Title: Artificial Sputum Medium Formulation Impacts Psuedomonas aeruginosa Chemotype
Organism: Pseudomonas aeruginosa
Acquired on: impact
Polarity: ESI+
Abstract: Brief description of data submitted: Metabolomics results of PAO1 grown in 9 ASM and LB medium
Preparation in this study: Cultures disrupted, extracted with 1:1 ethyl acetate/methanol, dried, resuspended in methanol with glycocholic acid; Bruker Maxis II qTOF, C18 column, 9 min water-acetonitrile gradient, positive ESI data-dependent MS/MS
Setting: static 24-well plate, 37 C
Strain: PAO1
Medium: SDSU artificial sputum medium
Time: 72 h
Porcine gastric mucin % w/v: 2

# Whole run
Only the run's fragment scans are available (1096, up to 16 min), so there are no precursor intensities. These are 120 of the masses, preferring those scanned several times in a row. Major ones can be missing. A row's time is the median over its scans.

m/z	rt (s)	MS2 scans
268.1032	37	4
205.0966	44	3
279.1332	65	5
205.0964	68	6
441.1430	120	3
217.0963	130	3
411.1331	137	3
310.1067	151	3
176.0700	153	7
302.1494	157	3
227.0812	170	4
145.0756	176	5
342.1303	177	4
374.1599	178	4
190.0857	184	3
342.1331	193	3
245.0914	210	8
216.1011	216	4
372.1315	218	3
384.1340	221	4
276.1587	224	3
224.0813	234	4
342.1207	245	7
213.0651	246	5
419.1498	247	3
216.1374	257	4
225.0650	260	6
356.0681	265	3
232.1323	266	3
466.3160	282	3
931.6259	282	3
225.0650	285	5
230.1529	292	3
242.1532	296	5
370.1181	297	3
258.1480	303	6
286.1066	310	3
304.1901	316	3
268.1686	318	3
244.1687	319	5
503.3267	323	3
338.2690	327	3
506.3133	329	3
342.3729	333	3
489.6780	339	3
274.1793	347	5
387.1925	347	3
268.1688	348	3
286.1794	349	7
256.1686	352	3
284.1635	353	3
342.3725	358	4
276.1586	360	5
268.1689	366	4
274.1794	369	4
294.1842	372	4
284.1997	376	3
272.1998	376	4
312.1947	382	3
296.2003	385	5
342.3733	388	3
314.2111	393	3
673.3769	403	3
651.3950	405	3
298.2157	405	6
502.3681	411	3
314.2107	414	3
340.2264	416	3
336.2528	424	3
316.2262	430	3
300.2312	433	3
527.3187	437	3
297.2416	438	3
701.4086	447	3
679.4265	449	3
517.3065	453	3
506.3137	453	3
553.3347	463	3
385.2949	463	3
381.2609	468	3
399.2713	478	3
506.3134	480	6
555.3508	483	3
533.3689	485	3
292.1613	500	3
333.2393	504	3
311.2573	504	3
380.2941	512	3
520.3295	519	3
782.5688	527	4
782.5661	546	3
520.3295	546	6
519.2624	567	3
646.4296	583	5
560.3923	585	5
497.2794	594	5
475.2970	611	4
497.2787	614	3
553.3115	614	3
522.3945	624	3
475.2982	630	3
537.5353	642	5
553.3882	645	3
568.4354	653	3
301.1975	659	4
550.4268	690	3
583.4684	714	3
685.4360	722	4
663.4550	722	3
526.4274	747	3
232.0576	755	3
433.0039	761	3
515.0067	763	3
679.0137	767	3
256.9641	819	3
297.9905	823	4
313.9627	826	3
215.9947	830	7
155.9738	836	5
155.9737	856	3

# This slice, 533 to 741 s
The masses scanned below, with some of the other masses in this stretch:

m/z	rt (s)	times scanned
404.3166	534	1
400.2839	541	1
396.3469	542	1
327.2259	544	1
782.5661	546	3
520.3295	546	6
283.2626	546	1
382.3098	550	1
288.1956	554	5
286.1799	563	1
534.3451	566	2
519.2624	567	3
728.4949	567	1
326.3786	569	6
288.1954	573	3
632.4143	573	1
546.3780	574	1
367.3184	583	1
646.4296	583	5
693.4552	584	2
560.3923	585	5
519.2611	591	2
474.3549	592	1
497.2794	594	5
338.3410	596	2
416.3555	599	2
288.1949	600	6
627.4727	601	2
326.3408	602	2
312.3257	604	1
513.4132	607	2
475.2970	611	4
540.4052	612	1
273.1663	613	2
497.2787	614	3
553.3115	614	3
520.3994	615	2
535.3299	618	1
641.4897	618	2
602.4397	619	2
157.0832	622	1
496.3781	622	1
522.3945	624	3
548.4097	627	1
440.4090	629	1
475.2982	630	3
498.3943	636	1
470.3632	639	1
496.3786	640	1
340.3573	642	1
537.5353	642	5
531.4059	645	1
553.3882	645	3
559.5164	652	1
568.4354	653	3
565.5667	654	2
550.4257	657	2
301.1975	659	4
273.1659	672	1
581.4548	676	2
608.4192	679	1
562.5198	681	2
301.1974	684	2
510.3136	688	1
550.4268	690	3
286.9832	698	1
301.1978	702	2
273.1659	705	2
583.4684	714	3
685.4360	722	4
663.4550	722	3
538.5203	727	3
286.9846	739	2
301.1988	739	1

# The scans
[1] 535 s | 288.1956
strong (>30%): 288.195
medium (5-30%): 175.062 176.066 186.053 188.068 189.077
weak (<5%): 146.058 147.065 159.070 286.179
The ion is C18H26NO2+. A better scan would help confirm this.

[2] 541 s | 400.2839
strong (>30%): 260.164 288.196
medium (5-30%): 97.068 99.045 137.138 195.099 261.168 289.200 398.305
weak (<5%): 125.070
Ranked ion formulas (unconfirmed): C25H38NO3+ 0.15.

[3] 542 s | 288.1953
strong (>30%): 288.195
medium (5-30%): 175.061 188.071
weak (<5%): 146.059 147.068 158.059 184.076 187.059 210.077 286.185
The ion is C18H26NO2+. A better scan would help confirm this.

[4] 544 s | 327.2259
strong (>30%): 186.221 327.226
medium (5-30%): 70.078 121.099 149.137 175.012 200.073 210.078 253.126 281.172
Ranked ion formulas (unconfirmed): C17H31N2O4+ 0.14.

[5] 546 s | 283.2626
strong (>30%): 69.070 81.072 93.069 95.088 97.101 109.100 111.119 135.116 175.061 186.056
Probably FA 18:1, C18H34O2, as [M+H]+. Much of the strong signal is not assigned to this ion.

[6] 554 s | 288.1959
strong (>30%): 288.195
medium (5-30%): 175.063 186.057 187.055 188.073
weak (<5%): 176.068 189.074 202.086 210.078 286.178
The ion is C18H26NO2+. A better scan would help confirm this.

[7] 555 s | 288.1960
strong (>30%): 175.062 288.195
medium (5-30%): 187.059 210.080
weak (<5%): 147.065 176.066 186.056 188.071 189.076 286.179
The ion is C18H26NO2+. A better scan would help confirm this. Confidence 0.95.
Peak assignments:
- 175.062 = C10H9NO2+•
- 188.071 = C11H10NO2+
- 288.195 = C18H26NO2+ (precursor)

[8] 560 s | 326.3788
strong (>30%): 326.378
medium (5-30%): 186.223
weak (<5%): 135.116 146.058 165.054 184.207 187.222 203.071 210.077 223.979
The ion is C22H48N+. A better scan would help confirm this.

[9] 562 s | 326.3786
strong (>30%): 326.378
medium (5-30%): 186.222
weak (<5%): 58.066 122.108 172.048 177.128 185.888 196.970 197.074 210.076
[M]+ of C22H48N; a weak lead is Didecyl-dimethylammonium, CCCCCCCCCC[N+](C)(C)CCCCCCCCCC or something close to it. Confidence 0.57.
Ranked candidates for C22H48N [M]+:
- Didecyl-dimethylammonium, CCCCCCCCCC[N+](C)(C)CCCCCCCCCC, p=33%
- none of these, p=67%
Peak assignments:
- 58.066 = C3H8N+
- 186.222 = C12H28N+
- 326.378 = C22H48N+ (precursor)

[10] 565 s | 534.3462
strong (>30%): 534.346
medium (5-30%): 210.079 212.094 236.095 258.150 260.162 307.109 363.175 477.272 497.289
Unassigned.

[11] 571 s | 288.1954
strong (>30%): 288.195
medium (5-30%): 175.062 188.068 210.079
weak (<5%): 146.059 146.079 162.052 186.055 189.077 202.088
The ion is C18H26NO2+.

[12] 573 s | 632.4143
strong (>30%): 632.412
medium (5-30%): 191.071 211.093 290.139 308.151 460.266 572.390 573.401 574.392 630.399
Tentative composition C36H58NO8+.

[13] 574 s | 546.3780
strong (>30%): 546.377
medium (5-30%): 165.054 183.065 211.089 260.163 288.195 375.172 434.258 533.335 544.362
Not annotated.

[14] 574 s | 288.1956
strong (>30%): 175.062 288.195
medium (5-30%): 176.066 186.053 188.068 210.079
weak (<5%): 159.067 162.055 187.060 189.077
The ion is C18H26NO2+. A better scan would help confirm this. Confidence 0.96.
Peak assignments:
- 162.055 = C9H8NO2+
- 175.062 = C10H9NO2+•
- 288.195 = C18H26NO2+ (precursor)

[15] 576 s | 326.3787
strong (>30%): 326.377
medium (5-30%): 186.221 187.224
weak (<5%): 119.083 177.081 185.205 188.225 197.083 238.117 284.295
[M]+ of C22H48N; probably Didecyl-dimethylammonium, CCCCCCCCCC[N+](C)(C)CCCCCCCCCC or a near isomer. Confidence 0.86. Likely class: Organonitrogen compounds. A better scan would help confirm this.
Peak assignments:
- 186.221 = C12H28N+
- 326.377 = C22H48N+ (precursor)

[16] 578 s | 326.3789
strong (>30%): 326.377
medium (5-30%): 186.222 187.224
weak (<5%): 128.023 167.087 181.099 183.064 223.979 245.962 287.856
[M]+ of C22H48N; a weak lead is Didecyl-dimethylammonium, CCCCCCCCCC[N+](C)(C)CCCCCCCCCC or something close to it. Confidence 0.53. Likely class: Organonitrogen compounds. A better scan would help confirm this.
Ranked candidates for C22H48N [M]+:
- Didecyl-dimethylammonium, CCCCCCCCCC[N+](C)(C)CCCCCCCCCC, p=30%
- none of these, p=70%
Peak assignments:
- 186.222 = C12H28N+
- 326.377 = C22H48N+ (precursor)

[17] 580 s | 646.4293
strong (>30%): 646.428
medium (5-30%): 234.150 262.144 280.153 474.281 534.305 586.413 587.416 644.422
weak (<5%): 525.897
Tentative composition C35H61NNaO8+. A better scan would help confirm this.

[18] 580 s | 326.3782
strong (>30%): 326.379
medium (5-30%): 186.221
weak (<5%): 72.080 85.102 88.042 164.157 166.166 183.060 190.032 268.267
The ion is C22H48N+. A better scan would help confirm this.

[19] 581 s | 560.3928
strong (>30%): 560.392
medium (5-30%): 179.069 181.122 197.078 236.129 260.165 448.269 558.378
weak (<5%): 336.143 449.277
Tentative composition C33H54NO6+. A better scan would help confirm this.

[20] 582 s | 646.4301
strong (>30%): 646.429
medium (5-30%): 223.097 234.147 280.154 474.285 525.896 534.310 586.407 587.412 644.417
Tentative composition C35H61NNaO8+. A better scan would help confirm this. Confidence 0.59.
Peak assignments:
- 223.097 = C12H15O4+
- 234.147 = C14H20NO2+
- 280.154 = C15H22NO4+
- 586.407 = C33H57NNaO6+ (C2H4O2 lost)
- 646.429 = C35H61NNaO8+ (precursor)

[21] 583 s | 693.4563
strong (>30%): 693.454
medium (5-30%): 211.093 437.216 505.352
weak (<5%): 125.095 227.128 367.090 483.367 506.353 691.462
Tentative composition C37H66NaO10+.
Peak assignments:
- 125.095 = C8H13O+
- 211.093 = C9H16NaO4+
- 227.128 = C12H19O4+
- 483.367 = C28H51O6+
- 505.352 = C30H49O6+
- 693.454 = C37H66NaO10+ (precursor)

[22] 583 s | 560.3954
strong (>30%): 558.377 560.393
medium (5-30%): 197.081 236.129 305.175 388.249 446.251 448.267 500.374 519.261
Tentative composition C33H54NO6+. A better scan would help confirm this. Confidence 0.65.
Peak assignments:
- 197.081 = C10H13O4+
- 305.175 = C18H25O4+
- 388.249 = C23H34NO4+
- 446.251 = C25H36NO6+
- 448.267 = C25H38NO6+
- 500.374 = C31H50NO4+ (C2H4O2 lost)
- 560.393 = C33H54NO6+ (precursor)

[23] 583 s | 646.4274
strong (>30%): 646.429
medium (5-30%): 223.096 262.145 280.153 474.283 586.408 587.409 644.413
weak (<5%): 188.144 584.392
Tentative composition C35H61NNaO8+.

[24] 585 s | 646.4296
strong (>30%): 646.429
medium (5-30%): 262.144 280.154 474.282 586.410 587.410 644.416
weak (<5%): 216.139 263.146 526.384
Tentative composition C35H61NNaO8+. Confidence 0.69.
Peak assignments:
- 262.144 = C15H20NO3+
- 280.154 = C15H22NO4+
- 474.282 = C25H41NNaO6+
- 526.384 = C31H53NNaO4+
- 586.410 = C35H56NO6+
- 646.429 = C35H61NNaO8+ (precursor)

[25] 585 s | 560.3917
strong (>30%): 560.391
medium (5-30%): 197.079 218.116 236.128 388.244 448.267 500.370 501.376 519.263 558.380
Ion C31H55NNaO6+, likely [M+Na]+ of C31H55NO6; structure open. Confidence 0.81.
Peak assignments:
- 197.079 = C10H13O4+
- 218.116 = C13H16NO2+
- 236.128 = C13H18NO3+
- 388.244 = C21H35NNaO4+
- 448.267 = C23H39NNaO6+
- 500.370 = C29H51NNaO4+ (C2H4O2 lost)
- 560.391 = C31H55NNaO6+ (precursor)

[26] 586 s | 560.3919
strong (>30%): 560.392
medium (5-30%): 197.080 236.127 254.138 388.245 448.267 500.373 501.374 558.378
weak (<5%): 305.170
Ion C31H55NNaO6+, likely [M+Na]+ of C31H55NO6; structure open. Confidence 0.82.
Peak assignments:
- 197.080 = C10H13O4+
- 236.127 = C13H18NO3+
- 254.138 = C13H20NO4+
- 305.170 = C16H26NaO4+
- 388.245 = C21H35NNaO4+
- 448.267 = C23H39NNaO6+
- 500.373 = C31H50NO4+
- 560.392 = C31H55NNaO6+ (precursor)

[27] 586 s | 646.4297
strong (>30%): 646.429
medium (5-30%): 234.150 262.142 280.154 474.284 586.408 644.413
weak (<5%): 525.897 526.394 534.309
Tentative composition C35H61NNaO8+.

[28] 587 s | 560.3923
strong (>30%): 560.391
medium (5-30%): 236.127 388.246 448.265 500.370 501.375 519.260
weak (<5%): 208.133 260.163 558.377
Ion C31H55NNaO6+, likely [M+Na]+ of C31H55NO6; structure open. Confidence 0.82.
Peak assignments:
- 208.133 = C12H18NO2+
- 236.127 = C13H18NO3+
- 260.163 = C16H22NO2+
- 388.246 = C21H35NNaO4+
- 448.265 = C23H39NNaO6+
- 500.370 = C29H51NNaO4+ (C2H4O2 lost)
- 560.391 = C31H55NNaO6+ (precursor)

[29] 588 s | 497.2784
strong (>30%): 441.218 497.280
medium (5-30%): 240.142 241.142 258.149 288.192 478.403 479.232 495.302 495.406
Tentative composition C24H41N4O5S+. A better scan would help confirm this. Confidence 0.72.
Peak assignments:
- 241.142 = C13H21O4+
- 258.149 = C16H20NO2+
- 497.280 = C24H41N4O5S+ (precursor)

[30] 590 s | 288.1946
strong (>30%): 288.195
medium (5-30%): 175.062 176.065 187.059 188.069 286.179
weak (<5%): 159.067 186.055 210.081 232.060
The ion is C18H26NO2+. A better scan would help confirm this.

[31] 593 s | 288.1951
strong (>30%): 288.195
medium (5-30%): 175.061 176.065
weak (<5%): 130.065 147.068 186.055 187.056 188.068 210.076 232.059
The ion is C18H26NO2+. A better scan would help confirm this.

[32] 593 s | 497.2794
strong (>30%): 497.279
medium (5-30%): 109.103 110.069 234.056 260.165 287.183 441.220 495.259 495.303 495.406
Tentative composition C24H41N4O5S+. A better scan would help confirm this.

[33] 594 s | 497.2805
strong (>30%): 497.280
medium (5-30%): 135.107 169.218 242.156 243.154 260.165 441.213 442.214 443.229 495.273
Tentative composition C24H41N4O5S+. A better scan would help confirm this. Confidence 0.69.
Ranked candidates for C24H40N4O5S [M+H]+:
- Cc1c(C)c(S(=O)(=O)NC(N)=NCCCC(N)C(=O)OC(C)(C)C)c(C)c2c1OC(C)(C)CC2, p=34%
- none of these, p=66%
Peak assignments:
- 242.156 = C13H24NOS+
- 260.165 = C16H22NO2+
- 441.213 = C20H33N4O5S+ (C4H8 lost)
- 443.229 = C20H35N4O5S+ (C4H6 lost)

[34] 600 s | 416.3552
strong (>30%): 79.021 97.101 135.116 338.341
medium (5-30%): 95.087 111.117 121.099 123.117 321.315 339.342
By mass alone: 135.116 C10H15+, 123.117 C9H15+, 111.117 C8H15+, 97.101 C7H13+.

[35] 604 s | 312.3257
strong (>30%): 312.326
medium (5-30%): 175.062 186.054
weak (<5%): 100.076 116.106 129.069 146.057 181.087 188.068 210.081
Not annotated.

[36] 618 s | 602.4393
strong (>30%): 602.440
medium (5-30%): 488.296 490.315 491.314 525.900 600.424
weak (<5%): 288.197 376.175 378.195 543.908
Tentative composition C34H61NNaO6+. A better scan would help confirm this.

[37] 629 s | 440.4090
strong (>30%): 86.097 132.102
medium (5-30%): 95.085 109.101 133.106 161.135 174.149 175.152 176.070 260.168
Ion C27H54NO3+, likely [M+H]+ of C27H53NO3; structure open. Confidence 0.75. Likely class: Carboxylic acids and derivatives. A better scan would help confirm this.
Peak assignments:
- 86.097 = C5H12N+
- 95.085 = C7H11+
- 109.101 = C8H13+
- 132.102 = C6H14NO2+

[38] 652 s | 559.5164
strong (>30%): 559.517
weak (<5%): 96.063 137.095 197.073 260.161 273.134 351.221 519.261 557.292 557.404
The ion is C34H68N2NaO2+. Another ion of the same compound would help confirm this.

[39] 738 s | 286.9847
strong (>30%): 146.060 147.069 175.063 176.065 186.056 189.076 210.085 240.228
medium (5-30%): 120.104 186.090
Not annotated.

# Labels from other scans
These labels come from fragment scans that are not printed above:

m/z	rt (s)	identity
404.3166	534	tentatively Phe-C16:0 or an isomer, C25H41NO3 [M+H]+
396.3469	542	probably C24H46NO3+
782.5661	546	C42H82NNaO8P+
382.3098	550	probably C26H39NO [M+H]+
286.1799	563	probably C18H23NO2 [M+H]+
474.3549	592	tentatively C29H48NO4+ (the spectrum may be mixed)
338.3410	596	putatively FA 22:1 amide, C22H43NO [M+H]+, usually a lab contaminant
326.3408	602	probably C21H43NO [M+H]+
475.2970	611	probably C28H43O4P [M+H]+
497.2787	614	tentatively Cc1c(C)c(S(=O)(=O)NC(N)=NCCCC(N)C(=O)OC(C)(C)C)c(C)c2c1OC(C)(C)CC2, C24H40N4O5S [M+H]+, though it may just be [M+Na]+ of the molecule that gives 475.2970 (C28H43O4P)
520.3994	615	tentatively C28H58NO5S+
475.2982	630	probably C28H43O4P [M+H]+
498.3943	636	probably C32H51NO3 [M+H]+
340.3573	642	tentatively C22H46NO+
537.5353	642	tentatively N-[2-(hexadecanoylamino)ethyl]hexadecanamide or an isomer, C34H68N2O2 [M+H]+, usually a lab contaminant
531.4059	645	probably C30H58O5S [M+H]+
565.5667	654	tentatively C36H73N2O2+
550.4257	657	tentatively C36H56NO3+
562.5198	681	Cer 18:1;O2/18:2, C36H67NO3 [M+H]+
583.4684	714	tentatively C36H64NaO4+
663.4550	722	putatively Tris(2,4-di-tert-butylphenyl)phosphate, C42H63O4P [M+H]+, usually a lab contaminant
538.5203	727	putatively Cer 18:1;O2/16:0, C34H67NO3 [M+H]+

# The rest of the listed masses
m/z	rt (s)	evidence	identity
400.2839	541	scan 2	unlabelled
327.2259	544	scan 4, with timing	probably [M+2Na-H]+ of the molecule that gives 283.2626 (likely FA 18:1)
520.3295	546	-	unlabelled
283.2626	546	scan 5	likely FA 18:1, C18H34O2 [M+H]+ (the spectrum may be mixed)
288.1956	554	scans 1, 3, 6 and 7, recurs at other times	probably C18H26NO2+ (perhaps background, or a peak's tail)
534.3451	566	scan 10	unlabelled
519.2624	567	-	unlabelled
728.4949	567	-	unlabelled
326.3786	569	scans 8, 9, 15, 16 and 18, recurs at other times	likely Didecyl-dimethylammonium or an isomer, C22H48N [M]+, usually a lab contaminant (perhaps background, or a peak's tail)
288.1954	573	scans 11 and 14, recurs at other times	probably C18H26NO2+ (perhaps background, or a peak's tail)
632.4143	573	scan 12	tentatively C36H58NO8+
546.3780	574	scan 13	unlabelled
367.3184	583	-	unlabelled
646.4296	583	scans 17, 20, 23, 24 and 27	tentatively C35H61NNaO8+
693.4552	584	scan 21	tentatively C37H66NaO10+
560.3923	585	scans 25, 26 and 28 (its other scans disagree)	probably C31H55NO6 [M+Na]+
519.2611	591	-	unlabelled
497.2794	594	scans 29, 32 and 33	tentatively C24H41N4O5S+
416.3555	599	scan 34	unlabelled
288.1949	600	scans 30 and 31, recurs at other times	probably C18H26NO2+ (perhaps background, or a peak's tail)
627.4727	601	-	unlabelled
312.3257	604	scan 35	unlabelled
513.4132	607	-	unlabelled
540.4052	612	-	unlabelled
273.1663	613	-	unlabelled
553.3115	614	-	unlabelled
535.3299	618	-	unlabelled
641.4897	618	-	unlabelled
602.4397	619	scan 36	tentatively C34H61NNaO6+
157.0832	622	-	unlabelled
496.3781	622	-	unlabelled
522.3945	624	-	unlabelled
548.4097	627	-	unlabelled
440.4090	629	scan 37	probably C27H53NO3 [M+H]+
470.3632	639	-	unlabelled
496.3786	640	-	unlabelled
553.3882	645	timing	probably [M+Na]+ of the molecule that gives 531.4059 (C30H58O5S)
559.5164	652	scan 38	probably C34H68N2NaO2+
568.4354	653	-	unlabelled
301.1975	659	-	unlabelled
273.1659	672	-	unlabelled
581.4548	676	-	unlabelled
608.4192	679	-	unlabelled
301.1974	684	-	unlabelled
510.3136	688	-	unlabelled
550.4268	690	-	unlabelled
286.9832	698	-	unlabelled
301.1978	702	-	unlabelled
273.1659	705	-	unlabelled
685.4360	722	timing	probably [M+Na]+ of the molecule that gives 663.4550 (putatively Tris(2,4-di-tert-butylphenyl)phosphate), usually a lab contaminant
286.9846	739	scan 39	unlabelled
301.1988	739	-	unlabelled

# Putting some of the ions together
- At 546 s, 2 masses probably come from one molecule, likely FA 18:1 (C18H34O2): 283.2626 [M+H]+ and 327.2259 [M+2Na-H]+.
- At 645 s, 2 masses probably come from one molecule, C30H58O5S: 531.4059 [M+H]+ and 553.3882 [M+Na]+.
- At 722 s, 2 masses probably come from one molecule, putatively Tris(2,4-di-tert-butylphenyl)phosphate (C42H63O4P), usually a lab contaminant: 663.4550 [M+H]+ and 685.4360 [M+Na]+.